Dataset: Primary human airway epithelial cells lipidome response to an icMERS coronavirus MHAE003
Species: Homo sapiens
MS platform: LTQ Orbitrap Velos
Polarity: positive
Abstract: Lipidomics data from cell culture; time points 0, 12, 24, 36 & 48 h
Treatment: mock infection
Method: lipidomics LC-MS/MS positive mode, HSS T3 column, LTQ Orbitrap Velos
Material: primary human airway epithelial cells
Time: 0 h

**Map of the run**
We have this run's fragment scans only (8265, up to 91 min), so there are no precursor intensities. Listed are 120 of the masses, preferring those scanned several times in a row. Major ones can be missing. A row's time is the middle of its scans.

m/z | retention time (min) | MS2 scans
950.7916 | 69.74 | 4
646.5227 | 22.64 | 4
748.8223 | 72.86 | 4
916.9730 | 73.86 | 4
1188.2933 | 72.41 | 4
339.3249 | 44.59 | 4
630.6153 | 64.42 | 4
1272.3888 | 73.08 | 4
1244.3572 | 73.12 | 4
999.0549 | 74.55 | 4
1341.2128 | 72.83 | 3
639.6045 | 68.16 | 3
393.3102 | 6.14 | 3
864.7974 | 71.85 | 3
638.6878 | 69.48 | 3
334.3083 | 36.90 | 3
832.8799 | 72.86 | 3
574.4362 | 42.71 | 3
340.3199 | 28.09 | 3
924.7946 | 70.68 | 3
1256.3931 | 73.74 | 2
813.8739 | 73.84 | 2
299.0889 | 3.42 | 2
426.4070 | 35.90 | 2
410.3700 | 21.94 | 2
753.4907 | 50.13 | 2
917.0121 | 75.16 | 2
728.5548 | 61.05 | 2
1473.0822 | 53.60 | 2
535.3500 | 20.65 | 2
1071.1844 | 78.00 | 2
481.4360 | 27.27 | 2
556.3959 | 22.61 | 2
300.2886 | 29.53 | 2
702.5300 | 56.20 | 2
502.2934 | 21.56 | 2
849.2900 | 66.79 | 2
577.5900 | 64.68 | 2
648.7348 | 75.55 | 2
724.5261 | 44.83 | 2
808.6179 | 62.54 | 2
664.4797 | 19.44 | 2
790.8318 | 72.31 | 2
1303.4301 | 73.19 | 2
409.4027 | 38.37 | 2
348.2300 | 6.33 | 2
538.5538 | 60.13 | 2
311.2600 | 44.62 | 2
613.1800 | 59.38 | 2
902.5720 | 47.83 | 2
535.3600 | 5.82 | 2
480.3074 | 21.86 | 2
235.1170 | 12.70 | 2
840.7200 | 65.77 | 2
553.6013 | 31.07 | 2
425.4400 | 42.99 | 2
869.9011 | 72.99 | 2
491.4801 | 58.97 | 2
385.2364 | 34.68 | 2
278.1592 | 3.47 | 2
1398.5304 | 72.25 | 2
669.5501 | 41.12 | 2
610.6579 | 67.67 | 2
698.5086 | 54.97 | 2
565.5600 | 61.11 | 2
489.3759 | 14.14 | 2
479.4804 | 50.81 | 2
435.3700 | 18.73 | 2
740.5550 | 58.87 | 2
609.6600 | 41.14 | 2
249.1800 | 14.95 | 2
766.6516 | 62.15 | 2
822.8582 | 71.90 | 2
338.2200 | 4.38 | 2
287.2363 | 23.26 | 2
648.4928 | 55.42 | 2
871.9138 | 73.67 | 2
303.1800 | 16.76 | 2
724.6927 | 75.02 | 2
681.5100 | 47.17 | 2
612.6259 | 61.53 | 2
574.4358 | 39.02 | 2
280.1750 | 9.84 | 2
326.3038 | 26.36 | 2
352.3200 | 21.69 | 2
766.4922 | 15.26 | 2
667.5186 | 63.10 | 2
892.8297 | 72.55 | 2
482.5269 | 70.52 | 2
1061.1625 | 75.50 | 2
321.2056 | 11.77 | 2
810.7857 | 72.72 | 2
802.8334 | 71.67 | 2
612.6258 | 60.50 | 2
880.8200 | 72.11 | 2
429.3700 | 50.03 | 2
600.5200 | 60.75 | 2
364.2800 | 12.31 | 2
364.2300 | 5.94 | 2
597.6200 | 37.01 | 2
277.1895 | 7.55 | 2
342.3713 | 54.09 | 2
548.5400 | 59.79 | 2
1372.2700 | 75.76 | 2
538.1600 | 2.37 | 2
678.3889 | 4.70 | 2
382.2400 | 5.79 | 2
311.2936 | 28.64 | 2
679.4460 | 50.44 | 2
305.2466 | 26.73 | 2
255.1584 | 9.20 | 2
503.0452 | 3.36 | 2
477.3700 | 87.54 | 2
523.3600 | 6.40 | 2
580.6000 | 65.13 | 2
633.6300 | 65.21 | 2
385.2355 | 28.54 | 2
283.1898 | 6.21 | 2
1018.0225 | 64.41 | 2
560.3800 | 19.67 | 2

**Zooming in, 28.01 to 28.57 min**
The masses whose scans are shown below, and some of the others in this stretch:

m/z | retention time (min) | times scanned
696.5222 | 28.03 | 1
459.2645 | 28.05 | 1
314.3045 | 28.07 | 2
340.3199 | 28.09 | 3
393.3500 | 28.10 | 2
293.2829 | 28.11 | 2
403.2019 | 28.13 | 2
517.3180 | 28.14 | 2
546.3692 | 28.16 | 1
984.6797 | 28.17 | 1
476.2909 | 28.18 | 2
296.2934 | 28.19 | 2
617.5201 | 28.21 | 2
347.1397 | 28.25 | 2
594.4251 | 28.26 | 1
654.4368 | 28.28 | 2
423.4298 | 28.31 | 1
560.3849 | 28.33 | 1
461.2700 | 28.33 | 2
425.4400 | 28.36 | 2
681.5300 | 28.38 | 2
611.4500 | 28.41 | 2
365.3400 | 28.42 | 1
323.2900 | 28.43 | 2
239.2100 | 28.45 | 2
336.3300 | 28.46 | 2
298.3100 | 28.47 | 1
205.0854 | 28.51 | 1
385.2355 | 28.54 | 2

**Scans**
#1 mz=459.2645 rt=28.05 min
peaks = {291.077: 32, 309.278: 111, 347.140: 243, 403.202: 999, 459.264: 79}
Best ion formula, uncertain: C27H40O4P+.
Peak assignments:
  347.140: C19H24O4P+ (C8H16 lost)
  403.202: C23H32O4P+ (C4H8 lost)
  459.264: C27H40O4P+ precursor

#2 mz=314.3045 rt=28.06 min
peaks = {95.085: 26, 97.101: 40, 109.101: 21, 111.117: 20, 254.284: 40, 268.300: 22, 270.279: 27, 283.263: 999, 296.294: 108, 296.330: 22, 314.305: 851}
C19H40NO2+; most likely C19H39NO2 as [M+H]+. No structure assigned.
Peak assignments:
  283.263: C18H35O2+ (CH5N lost)
  296.294: C19H38NO+ (H2O lost)
  314.305: C19H40NO2+ precursor
Possible structures for C19H39NO2 [M+H]+ (probability):
  8% N-(2-hydroxyethyl)-N-methylhexadecanamide, CCCCCCCCCCCCCCCC(=O)N(C)CCO
  8% 2-(methylamino)ethyl hexadecanoate, CCCCCCCCCCCCCCCC(=O)OCCNC
  84% none of these

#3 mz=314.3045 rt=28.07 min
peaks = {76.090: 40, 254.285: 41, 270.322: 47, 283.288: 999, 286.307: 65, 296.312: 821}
Best ion formula, uncertain: C19H40NO2+.

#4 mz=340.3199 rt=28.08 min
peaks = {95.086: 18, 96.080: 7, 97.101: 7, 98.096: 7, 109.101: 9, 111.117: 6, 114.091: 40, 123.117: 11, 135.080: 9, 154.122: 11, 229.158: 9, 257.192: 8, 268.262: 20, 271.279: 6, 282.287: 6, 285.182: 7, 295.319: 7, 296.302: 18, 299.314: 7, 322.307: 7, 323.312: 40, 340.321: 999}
Best ion formula, uncertain: C21H42NO2+.
Peak assignments:
  95.086: C7H11+
  96.080: C6H10N+
  97.101: C7H13+
  98.096: C6H12N+
  109.101: C8H13+
  111.117: C8H15+
  114.091: C6H12NO+
  123.117: C9H15+
  135.080: C9H11O+
  154.122: C9H16NO+ (C12H26O lost)
  268.262: C17H34NO+ (C4H8O lost)
  340.321: C21H42NO2+ precursor

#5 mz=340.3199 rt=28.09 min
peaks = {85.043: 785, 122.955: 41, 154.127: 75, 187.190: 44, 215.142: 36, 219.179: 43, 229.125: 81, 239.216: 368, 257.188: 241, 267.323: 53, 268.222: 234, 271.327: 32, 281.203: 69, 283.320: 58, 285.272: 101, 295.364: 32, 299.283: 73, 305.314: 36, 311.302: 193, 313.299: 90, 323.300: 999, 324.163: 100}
Best ion formula, uncertain: C21H42NO2+. A better scan would help confirm this. Some main peaks are unassigned, so the spectrum may be mixed.

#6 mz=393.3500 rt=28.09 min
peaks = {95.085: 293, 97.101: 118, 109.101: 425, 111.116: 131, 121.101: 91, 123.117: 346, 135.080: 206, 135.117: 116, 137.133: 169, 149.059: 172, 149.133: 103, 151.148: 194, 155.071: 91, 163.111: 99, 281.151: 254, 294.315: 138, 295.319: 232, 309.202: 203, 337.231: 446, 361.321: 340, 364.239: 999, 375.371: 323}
By mass alone: 155.071 C8H11O3+, 151.148 C11H19+, 149.133 C11H17+, 137.133 C10H17+, 135.117 C10H15+, 123.117 C9H15+, 121.101 C9H13+, 111.116 C8H15+, 109.101 C8H13+, 97.101 C7H13+, 95.085 C7H11+. No confident formula. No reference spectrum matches.

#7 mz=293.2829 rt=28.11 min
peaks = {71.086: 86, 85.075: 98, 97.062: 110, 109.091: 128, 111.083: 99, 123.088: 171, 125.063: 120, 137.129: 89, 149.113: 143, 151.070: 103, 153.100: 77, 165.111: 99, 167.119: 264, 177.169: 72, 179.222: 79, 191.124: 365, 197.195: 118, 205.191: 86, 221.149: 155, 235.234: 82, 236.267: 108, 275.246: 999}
Composition C20H37O+; not identified further. A better scan would help confirm this. Some main peaks are unassigned, so the spectrum may be mixed.

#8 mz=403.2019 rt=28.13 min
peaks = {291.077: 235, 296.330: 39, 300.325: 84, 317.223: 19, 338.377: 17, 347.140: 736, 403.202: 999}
Best ion formula, uncertain: C23H32O4P+.
Peak assignments:
  291.077: C15H16O4P+ (C8H16 lost)
  347.140: C19H24O4P+ (C4H8 lost)
  403.202: C23H32O4P+ precursor
Possible structures for C23H31O4P [M+H]+ (probability):
  46% Cc1cc2c(c(C(C)(C)C)c1)OP(=O)(O)Oc1c(cc(C)cc1C(C)(C)C)C2
  54% none of these

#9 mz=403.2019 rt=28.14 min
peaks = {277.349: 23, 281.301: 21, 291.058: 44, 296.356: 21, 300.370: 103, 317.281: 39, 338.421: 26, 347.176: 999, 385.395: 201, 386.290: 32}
Best ion formula, uncertain: C23H32O4P+. A better scan would help confirm this.
Peak assignments:
  347.176: C20H28O3P+ (C3H4O lost)
Possible structures for C23H31O4P [M+H]+ (probability):
  13% Cc1cc2c(c(C(C)(C)C)c1)OP(=O)(O)Oc1c(cc(C)cc1C(C)(C)C)C2
  87% none of these

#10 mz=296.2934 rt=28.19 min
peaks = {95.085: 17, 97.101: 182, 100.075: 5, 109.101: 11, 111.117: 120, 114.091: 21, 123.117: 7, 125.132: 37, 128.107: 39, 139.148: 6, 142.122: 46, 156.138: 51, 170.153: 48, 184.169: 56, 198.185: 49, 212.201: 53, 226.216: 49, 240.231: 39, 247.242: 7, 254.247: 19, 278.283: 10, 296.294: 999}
C19H38NO+; most likely C19H37NO as [M+H]+. No structure assigned.
Peak assignments:
  95.085: C7H11+
  97.101: C7H13+ (C12H25NO lost)
  109.101: C8H13+ (C11H25NO lost)
  111.117: C8H15+ (C11H23NO lost)
  114.091: C6H12NO+ (C13H26 lost)
  125.132: C9H17+ (C10H21NO lost)
  128.107: C7H14NO+ (C12H24 lost)
  142.122: C8H16NO+ (C11H22 lost)
  156.138: C9H18NO+ (C10H20 lost)
  170.153: C10H20NO+ (C9H18 lost)
  184.169: C11H22NO+ (C8H16 lost)
  198.185: C12H24NO+ (C7H14 lost)
  212.201: C13H26NO+ (C6H12 lost)
  226.216: C14H28NO+ (C5H10 lost)
  240.231: C15H30NO+ (C4H8 lost)
  254.247: C16H32NO+ (C3H6 lost)
  278.283: C19H36N+ (H2O lost)
  296.294: C19H38NO+ precursor

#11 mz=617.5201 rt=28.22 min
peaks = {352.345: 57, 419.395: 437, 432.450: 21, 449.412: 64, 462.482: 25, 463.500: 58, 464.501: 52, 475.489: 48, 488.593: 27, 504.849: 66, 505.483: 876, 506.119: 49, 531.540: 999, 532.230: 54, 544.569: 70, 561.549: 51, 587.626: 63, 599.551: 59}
Reads as inorganic or metal-containing ion. A better scan would help confirm this.

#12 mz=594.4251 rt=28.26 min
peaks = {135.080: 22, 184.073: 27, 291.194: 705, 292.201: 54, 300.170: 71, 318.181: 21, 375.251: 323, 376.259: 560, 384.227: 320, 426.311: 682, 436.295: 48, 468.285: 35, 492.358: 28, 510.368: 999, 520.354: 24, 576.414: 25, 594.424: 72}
Ranked ion formulas (unconfirmed): C34H61NO5P+, score 0.47. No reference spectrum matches.

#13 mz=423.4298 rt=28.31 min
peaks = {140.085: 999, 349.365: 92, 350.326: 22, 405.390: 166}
Best ion formula, uncertain: C27H55N2O+. A better scan would help confirm this. Some main peaks are unassigned, so the spectrum may be mixed.

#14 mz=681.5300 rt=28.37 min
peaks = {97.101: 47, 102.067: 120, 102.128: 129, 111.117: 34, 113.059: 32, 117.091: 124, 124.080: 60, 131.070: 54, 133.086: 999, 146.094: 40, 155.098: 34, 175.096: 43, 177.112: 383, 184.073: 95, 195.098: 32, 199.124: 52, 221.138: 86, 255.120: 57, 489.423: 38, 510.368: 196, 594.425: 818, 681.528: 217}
By mass alone: 102.128 C6H16N+. Ranked ion formulas (unconfirmed): C39H74N2O5P+, score 0.10. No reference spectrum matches.

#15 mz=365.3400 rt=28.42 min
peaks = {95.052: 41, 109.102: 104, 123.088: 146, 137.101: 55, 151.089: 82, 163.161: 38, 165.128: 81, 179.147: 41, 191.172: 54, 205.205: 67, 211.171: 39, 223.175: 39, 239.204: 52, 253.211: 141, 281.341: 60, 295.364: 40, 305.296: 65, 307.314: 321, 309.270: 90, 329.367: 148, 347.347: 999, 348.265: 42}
Best ion formula, uncertain: C24H45O2+. A better scan would help confirm this. Some main peaks are unassigned, so the spectrum may be mixed.

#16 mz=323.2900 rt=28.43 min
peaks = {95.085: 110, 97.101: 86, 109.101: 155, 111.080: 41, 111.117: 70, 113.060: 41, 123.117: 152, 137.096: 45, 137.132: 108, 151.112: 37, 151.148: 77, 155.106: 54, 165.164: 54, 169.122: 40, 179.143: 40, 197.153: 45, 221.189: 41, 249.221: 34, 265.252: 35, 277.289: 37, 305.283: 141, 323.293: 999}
Best ion formula, uncertain: C21H39O2+.
Peak assignments:
  95.085: C7H11+
  97.101: C7H13+
  109.101: C8H13+
  111.080: C7H11O+
  111.117: C8H15+
  113.060: C6H9O2+
  123.117: C9H15+
  137.096: C9H13O+ (C12H26O lost)
  137.132: C10H17+ (C11H22O2 lost)
  151.112: C10H15O+ (C11H24O lost)
  151.148: C11H19+ (C10H20O2 lost)
  155.106: C9H15O2+ (C12H24 lost)
  165.164: C12H21+ (C9H18O2 lost)
  169.122: C10H17O2+ (C11H22 lost)
  179.143: C12H19O+ (C9H20O lost)
  197.153: C12H21O2+ (C9H18 lost)
  221.189: C15H25O+ (C6H14O lost)
  249.221: C17H29O+ (C4H10O lost)
  265.252: C18H33O+ (C3H6O lost)
  277.289: C20H37+ (CH2O2 lost)
  305.283: C21H37O+ (H2O lost)
  323.293: C21H39O2+ precursor

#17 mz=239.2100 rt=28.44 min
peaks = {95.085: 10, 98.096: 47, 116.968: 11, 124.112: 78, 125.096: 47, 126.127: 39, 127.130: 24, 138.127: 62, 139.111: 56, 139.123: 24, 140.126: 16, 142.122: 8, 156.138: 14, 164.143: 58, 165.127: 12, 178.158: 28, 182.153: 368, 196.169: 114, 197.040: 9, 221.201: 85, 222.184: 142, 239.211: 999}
C14H27N2O+; most likely C14H26N2O as [M+H]+. No structure assigned.
Peak assignments:
  98.096: C6H12N+ (C8H15NO lost)
  124.112: C8H14N+ (C6H13NO lost)
  125.096: C8H13O+ (C6H14N2 lost)
  126.127: C8H16N+ (C6H11NO lost)
  138.127: C9H16N+ (C5H11NO lost)
  139.111: C9H15O+ (C5H12N2 lost)
  139.123: C8H15N2+ (C6H12O lost)
  164.143: C11H18N+ (C3H9NO lost)
  178.158: C12H20N+ (C2H7NO lost)
  182.153: C11H20NO+ (C3H7N lost)
  196.169: C12H22NO+ (C2H5N lost)
  221.201: C14H25N2+ (H2O lost)
  222.184: C14H24NO+ (NH3 lost)
  239.211: C14H27N2O+ precursor

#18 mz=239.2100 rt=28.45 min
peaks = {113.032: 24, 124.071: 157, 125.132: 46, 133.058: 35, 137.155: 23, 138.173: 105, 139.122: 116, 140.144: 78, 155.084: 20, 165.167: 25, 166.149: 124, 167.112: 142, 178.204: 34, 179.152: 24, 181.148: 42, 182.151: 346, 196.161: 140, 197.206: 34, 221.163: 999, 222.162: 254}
Composition C14H27N2O+; not identified further. A better scan would help confirm this. Some main peaks are unassigned, so the spectrum may be mixed.

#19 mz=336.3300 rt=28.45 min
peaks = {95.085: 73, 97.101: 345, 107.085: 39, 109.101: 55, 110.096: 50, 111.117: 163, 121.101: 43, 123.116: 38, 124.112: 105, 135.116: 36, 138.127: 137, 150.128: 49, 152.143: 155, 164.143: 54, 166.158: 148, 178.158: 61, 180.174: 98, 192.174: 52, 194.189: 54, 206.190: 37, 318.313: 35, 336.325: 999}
By mass alone: 135.116 C10H15+, 124.112 C8H14N+, 123.116 C9H15+, 121.101 C9H13+, 111.117 C8H15+, 110.096 C7H12N+, 109.101 C8H13+, 107.085 C8H11+, 97.101 C7H13+, 95.085 C7H11+. No confident formula. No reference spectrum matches.

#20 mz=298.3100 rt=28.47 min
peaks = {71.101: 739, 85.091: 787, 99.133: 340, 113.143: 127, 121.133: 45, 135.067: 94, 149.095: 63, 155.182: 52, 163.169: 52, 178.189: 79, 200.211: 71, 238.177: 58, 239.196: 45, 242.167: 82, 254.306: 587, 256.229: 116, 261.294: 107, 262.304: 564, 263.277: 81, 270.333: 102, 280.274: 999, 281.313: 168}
Best ion formula, uncertain: C19H40NO+. Some main peaks are unassigned, so the spectrum may be mixed.

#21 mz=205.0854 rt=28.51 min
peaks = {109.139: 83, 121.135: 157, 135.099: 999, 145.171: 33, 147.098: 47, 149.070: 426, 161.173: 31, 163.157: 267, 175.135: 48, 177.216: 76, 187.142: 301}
Composition C12H13O3+; not identified further. A better scan would help confirm this. Some main peaks are unassigned, so the spectrum may be mixed.

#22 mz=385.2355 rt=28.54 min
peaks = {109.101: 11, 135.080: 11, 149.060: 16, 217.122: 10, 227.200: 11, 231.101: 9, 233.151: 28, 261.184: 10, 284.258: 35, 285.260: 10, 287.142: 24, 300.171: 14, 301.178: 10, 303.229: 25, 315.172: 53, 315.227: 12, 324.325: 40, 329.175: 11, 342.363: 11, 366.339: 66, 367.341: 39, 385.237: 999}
Best ion formula, uncertain: C22H34NaO4+. Another ion of the same compound would help confirm this.

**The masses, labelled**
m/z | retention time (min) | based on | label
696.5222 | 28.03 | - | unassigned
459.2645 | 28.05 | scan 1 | tentatively C27H40O4P+
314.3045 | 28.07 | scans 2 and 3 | probably C19H39NO2 [M+H]+
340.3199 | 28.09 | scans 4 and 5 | tentatively C21H42NO2+
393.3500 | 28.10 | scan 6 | unassigned
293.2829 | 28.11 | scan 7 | probably C20H37O+ (the spectrum may be mixed)
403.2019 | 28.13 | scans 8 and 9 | tentatively C23H32O4P+
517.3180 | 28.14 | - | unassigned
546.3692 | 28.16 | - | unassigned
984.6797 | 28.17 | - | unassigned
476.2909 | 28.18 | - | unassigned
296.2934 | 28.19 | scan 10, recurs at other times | probably C19H37NO [M+H]+ (perhaps background, or a peak's tail)
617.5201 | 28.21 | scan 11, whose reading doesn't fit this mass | unassigned
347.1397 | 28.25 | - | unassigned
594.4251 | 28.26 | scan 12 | unassigned
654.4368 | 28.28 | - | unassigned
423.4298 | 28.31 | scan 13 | tentatively C27H55N2O+ (the spectrum may be mixed)
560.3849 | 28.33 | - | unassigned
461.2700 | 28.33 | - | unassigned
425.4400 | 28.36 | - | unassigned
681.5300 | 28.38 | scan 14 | unassigned
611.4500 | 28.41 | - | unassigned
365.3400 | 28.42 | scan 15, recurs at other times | tentatively C24H45O2+ (the spectrum may be mixed) (perhaps background, or a peak's tail)
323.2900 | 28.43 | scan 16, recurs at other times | tentatively C21H39O2+ (perhaps background, or a peak's tail)
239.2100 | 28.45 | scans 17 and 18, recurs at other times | probably C14H26N2O [M+H]+ (perhaps background, or a peak's tail)
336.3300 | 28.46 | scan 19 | unassigned
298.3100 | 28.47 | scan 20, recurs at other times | tentatively C19H40NO+ (the spectrum may be mixed) (perhaps background, or a peak's tail)
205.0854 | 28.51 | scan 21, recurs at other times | probably C12H13O3+ (the spectrum may be mixed) (perhaps background, or a peak's tail)
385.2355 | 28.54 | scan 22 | tentatively C22H34NaO4+